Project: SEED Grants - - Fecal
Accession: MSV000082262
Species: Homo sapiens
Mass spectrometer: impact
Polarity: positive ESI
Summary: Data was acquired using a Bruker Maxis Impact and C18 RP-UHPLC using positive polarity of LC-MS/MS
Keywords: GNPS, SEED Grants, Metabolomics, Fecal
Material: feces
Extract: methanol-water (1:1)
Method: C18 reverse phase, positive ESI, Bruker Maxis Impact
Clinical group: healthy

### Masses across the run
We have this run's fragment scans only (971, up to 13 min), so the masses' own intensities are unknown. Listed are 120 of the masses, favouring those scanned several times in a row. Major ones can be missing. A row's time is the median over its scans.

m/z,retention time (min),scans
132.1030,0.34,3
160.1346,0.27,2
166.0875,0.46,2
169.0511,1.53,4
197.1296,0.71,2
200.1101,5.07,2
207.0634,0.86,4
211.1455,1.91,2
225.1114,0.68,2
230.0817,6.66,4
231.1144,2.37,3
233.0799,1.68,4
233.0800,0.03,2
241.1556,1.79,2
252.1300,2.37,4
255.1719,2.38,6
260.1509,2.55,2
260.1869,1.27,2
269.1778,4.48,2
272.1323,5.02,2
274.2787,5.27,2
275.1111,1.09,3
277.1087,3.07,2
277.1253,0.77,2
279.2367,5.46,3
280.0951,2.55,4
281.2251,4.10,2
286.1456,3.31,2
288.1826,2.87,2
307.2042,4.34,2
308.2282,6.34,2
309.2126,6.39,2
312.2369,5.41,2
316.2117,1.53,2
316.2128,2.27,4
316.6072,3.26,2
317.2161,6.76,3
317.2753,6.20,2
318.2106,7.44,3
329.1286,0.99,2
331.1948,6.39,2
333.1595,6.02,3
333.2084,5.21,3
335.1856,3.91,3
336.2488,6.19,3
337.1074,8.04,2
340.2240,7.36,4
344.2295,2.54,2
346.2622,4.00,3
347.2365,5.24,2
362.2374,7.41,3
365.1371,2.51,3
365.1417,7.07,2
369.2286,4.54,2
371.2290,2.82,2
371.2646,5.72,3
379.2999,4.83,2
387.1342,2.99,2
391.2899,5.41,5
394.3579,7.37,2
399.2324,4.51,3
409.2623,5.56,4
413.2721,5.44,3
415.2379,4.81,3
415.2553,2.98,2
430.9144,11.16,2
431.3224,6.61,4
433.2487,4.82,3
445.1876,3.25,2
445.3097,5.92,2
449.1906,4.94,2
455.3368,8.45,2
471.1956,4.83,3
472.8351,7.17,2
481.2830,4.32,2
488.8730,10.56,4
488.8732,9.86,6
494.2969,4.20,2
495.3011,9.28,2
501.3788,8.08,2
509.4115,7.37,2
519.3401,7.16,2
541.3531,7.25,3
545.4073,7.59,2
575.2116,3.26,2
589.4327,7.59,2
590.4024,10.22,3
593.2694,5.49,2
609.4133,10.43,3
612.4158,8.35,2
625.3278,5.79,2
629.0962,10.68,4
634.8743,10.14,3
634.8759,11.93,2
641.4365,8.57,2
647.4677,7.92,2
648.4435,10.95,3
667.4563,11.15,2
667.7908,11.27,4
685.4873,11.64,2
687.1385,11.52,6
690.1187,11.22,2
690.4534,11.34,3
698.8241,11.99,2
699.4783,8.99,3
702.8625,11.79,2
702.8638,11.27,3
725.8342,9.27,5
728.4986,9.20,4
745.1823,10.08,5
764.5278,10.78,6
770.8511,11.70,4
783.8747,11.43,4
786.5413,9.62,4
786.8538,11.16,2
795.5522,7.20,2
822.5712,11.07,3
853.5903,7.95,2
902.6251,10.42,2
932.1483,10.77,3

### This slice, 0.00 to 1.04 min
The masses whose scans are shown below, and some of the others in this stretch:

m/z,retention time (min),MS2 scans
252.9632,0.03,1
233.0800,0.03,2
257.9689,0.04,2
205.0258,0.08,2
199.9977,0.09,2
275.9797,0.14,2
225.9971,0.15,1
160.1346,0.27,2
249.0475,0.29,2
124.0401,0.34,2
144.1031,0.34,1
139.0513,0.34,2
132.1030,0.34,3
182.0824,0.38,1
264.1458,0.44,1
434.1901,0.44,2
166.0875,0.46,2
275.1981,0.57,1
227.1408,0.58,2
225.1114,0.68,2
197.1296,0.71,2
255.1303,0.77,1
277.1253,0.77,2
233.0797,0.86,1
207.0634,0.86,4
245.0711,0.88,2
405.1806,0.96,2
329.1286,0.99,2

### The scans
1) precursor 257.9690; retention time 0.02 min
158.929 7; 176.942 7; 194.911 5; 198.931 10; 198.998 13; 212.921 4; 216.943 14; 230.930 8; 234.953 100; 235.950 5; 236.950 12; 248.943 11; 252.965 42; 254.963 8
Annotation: Likely inorganic or metal-containing ion. Estimated probability 0.80.

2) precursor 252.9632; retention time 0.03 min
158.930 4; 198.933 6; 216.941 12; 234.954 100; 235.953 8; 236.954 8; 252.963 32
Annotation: Likely inorganic or metal-containing ion. Estimated probability 0.80.

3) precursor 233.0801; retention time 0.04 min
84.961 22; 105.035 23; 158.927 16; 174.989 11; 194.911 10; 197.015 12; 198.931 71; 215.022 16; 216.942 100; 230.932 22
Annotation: Likely inorganic or metal-containing ion. This scan alone may not settle the call. Estimated probability 0.78.

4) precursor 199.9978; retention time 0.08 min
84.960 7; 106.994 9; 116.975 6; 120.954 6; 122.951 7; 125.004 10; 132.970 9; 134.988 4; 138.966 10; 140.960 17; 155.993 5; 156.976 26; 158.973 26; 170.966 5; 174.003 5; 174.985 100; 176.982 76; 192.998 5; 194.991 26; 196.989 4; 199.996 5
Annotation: Likely inorganic or metal-containing ion. Estimated probability 0.80.

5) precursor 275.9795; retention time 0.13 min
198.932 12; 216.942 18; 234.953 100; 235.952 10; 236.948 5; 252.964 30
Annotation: Likely inorganic or metal-containing ion. Estimated probability 0.80.

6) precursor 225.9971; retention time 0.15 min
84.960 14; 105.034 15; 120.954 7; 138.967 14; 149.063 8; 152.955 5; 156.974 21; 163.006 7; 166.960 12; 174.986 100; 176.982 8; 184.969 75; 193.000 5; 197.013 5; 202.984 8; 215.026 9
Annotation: Likely inorganic or metal-containing ion. Estimated probability 0.80.

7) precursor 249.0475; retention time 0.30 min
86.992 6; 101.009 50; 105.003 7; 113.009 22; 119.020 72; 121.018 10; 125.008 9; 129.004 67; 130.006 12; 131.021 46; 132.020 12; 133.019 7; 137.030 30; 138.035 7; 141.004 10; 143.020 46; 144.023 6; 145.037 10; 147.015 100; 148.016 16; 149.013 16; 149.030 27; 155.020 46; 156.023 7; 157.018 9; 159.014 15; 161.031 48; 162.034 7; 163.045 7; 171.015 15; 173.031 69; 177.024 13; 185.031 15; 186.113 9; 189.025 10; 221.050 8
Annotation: Candidate ion formulas, none certain: C6H9N4O7+, score 0.25. Neutral losses: C2H4O2 to 189.025, CH2O2 + H2O to 185.031.

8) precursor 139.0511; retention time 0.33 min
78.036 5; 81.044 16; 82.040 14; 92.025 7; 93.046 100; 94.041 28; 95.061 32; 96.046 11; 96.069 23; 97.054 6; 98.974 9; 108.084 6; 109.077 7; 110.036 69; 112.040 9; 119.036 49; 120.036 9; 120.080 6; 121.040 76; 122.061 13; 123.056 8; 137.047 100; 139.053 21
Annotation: Likely Urocanic acid, O=C(O)C=Cc1cnc[nH]1 (C6H6N2O2, [M+H]+).

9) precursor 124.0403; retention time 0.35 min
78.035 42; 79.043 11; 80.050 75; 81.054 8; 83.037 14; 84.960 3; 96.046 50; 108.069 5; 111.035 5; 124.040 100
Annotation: Likely nicotinic acid, O=C(O)c1cccnc1 (C6H5NO2, [M+H]+). Estimated probability 0.88.
Fragment ions: m/z 78.035 C5H4N+ | m/z 80.050 C5H6N+ | m/z 96.046 C5H6NO+ | m/z 124.040 precursor
Structure candidates for C6H5NO2 [M+H]+, most likely first: 88% nicotinic acid, O=C(O)c1cccnc1 | 12% not listed

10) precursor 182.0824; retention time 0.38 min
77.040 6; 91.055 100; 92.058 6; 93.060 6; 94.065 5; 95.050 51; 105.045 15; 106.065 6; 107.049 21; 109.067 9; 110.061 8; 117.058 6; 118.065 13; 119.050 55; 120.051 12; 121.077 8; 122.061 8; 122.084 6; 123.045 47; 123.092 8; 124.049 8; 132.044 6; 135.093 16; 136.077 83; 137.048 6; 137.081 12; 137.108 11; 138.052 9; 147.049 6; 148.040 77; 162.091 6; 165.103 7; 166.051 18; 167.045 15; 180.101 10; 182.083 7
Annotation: Likely Tyrosine, NC(Cc1ccc(O)cc1)C(=O)O (C9H11NO3, [M+H]+). Estimated probability 0.70. Likely class: Carboxylic acids and derivatives.
Fragment ions: m/z 77.040 C6H5+ phenyl | m/z 91.055 C7H7+ benzyl/tropylium | m/z 94.065 C6H8N+ | m/z 95.050 C6H7O+ (*c1ccc(O)cc1) | m/z 106.065 C7H8N+ | m/z 107.049 C7H7O+ hydroxybenzyl | m/z 110.061 C6H8NO+ | m/z 118.065 C8H8N+ | m/z 119.050 C8H7O+ | m/z 122.061 C7H8NO+ | m/z 123.045 C7H7O2+ | m/z 132.044 C8H6NO+ | m/z 136.077 C8H10NO+ tyrosine immonium | m/z 148.040 C8H6NO2+ | m/z 166.051 C8H8NO3+ | m/z 182.083 precursor
Structure candidates for C9H11NO3 [M+H]+, most likely first: 70% Tyrosine, NC(Cc1ccc(O)cc1)C(=O)O | 30% not listed

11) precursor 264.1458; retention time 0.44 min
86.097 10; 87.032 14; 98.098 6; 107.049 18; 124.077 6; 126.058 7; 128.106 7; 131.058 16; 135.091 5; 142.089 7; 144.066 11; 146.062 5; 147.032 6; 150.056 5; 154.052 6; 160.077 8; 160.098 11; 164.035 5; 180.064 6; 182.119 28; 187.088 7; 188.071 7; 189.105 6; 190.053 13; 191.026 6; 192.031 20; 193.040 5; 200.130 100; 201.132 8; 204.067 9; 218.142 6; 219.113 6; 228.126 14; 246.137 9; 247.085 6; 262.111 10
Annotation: Best ion formula, uncertain: C11H22NO6+. Estimated probability 0.53.
Fragment ions: m/z 86.097 C5H12N+ | m/z 98.098 C6H12N+ | m/z 107.049 C7H7O+ | m/z 124.077 C7H10NO+ | m/z 128.106 C7H14NO+ | m/z 144.066 C6H10NO3+ | m/z 150.056 C8H8NO2+ | m/z 160.077 C10H10NO+ | m/z 160.098 C7H14NO3+ | m/z 180.064 C9H10NO3+ | m/z 182.119 C10H16NO2+ | m/z 200.130 C10H18NO3+ | m/z 218.142 C10H20NO4+ | m/z 228.126 C11H18NO4+

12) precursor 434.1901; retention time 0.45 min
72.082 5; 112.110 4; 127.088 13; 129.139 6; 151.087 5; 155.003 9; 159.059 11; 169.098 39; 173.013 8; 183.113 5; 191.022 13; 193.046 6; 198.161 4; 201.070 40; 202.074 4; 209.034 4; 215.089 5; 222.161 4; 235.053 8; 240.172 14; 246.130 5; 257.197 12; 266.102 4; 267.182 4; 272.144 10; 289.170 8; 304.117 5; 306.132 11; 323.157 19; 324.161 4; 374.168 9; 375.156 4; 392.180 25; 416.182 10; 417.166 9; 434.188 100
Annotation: Likely formula C17H31N5O4S2 ([M+H]+, ion C17H32N5O4S2+). Estimated probability 0.83.
Fragment ions: m/z 72.082 C4H10N+ | m/z 127.088 C6H11N2O+ | m/z 129.139 C7H17N2+ | m/z 151.087 C8H11N2O+ | m/z 155.003 C4H3N4OS+ | m/z 159.059 C6H11N2OS+ | m/z 169.098 C8H13N2O2+ | m/z 173.013 C4H5N4O2S+ | m/z 183.113 C9H15N2O2+ | m/z 198.161 C10H20N3O+ | m/z 215.089 C14H15S+ | m/z 222.161 C12H20N3O+ | m/z 240.172 C12H22N3O2+ | m/z 257.197 C12H25N4O2+ | m/z 267.182 C13H23N4O2+ | m/z 272.144 C12H22N3O2S+ | m/z 289.170 C12H25N4O2S+ | m/z 304.117 C12H22N3O2S2+ | m/z 306.132 C12H24N3O2S2+ | m/z 374.168 C15H28N5O2S2+ | m/z 375.156 C15H27N4O3S2+ | m/z 392.180 C15H30N5O3S2+ | m/z 416.182 C17H30N5O3S2+ | m/z 417.166 C17H29N4O4S2+ | m/z 434.188 precursor

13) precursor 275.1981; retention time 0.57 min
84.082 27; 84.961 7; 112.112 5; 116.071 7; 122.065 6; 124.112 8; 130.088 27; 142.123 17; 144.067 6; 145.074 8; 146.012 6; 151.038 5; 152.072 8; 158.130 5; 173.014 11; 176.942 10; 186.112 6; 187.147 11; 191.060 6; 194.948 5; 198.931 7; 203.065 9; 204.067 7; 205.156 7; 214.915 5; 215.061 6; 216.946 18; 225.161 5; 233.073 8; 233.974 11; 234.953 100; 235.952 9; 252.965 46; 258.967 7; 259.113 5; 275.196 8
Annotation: Best ion formula, uncertain: C13H27N2O4+. This scan alone may not settle the call. Some main peaks are unassigned, so the spectrum may be mixed.

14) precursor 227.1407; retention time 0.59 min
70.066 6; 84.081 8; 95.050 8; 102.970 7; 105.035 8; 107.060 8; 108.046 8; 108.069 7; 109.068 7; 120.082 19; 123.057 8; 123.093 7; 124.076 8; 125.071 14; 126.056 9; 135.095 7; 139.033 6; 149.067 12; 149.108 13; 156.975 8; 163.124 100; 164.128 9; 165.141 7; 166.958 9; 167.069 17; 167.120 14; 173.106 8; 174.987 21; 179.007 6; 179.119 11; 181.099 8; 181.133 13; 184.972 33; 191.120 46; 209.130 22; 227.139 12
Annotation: Best ion formula, uncertain: C11H19N2O3+. Estimated probability 0.53.
Fragment ions: m/z 70.066 C4H8N+ | m/z 84.081 C5H10N+ | m/z 95.050 C6H7O+ | m/z 105.035 C7H5O+ | m/z 107.060 C6H7N2+ | m/z 108.046 C6H6NO+ | m/z 120.082 C8H10N+ | m/z 123.057 C6H7N2O+ | m/z 123.093 C7H11N2+ | m/z 124.076 C7H10NO+ | m/z 125.071 C6H9N2O+ | m/z 126.056 C6H8NO2+ | m/z 149.108 C9H13N2+ | m/z 163.124 C10H15N2+ | m/z 167.069 C9H11O3+ | m/z 167.120 C9H15N2O+ | m/z 179.119 C10H15N2O+ | m/z 181.099 C9H13N2O2+ | m/z 181.133 C10H17N2O+ | m/z 191.120 C11H15N2O+ | m/z 209.130 C11H17N2O2+ | m/z 227.139 precursor

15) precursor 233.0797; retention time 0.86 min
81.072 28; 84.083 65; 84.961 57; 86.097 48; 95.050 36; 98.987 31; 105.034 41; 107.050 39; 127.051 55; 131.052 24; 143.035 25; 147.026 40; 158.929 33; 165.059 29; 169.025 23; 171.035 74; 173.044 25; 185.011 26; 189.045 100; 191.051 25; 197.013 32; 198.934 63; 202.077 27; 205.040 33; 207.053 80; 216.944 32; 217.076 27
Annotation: Low-mass fragments fit 86.097 C5H12N+, 84.083 C5H10N+. Often a marker: 86.097 (leucine or isoleucine immonium), 84.083 (lysine or pipecolate immonium); isomers are possible.

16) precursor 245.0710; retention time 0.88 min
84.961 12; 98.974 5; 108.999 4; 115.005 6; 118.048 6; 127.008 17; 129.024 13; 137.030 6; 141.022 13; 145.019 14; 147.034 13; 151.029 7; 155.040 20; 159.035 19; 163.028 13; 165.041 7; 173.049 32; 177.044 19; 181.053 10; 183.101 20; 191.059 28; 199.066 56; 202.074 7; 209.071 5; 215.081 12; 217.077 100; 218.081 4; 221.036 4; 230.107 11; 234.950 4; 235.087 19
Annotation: Likely metal adduct ion. This scan alone may not settle the call. Estimated probability 0.80.

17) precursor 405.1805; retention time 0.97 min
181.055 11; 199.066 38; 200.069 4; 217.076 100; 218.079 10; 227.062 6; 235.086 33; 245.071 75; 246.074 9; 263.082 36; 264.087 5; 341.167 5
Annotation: Candidate ion formulas, none certain: C16H29N4O6S+, score 0.09.

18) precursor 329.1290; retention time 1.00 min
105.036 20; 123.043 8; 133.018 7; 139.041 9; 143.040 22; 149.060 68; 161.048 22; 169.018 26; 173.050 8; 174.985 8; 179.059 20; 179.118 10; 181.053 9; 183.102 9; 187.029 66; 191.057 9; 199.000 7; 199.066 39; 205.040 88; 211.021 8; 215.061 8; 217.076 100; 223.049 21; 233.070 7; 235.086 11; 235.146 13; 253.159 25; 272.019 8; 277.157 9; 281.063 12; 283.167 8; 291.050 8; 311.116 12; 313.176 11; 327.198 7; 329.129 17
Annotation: Likely metal adduct ion. Estimated probability 0.60.

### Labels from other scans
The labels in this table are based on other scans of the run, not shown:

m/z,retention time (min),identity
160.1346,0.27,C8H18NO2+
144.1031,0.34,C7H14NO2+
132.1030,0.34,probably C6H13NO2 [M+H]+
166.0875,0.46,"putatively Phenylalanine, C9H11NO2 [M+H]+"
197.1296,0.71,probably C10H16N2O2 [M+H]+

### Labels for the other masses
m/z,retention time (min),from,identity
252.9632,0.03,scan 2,probably an inorganic or metal-containing ion
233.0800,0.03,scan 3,probably an inorganic or metal-containing ion
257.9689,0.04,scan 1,probably an inorganic or metal-containing ion
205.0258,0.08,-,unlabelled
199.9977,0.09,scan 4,probably an inorganic or metal-containing ion
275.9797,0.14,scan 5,probably an inorganic or metal-containing ion
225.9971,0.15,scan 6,probably an inorganic or metal-containing ion
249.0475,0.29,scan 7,unlabelled
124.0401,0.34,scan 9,"likely nicotinic acid, C6H5NO2 [M+H]+"
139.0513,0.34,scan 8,"likely Urocanic acid, C6H6N2O2 [M+H]+"
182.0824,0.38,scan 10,"likely Tyrosine, C9H11NO3 [M+H]+"
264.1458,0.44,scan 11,tentatively C11H22NO6+
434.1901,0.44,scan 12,probably C17H31N5O4S2 [M+H]+
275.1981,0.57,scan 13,tentatively C13H27N2O4+ (the spectrum may be mixed)
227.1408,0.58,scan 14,tentatively C11H19N2O3+
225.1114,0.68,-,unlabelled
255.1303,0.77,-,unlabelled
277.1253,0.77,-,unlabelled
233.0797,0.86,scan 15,unlabelled
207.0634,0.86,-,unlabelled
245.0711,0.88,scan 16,probably a metal adduct ion
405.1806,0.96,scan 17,unlabelled
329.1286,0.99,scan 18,probably a metal adduct ion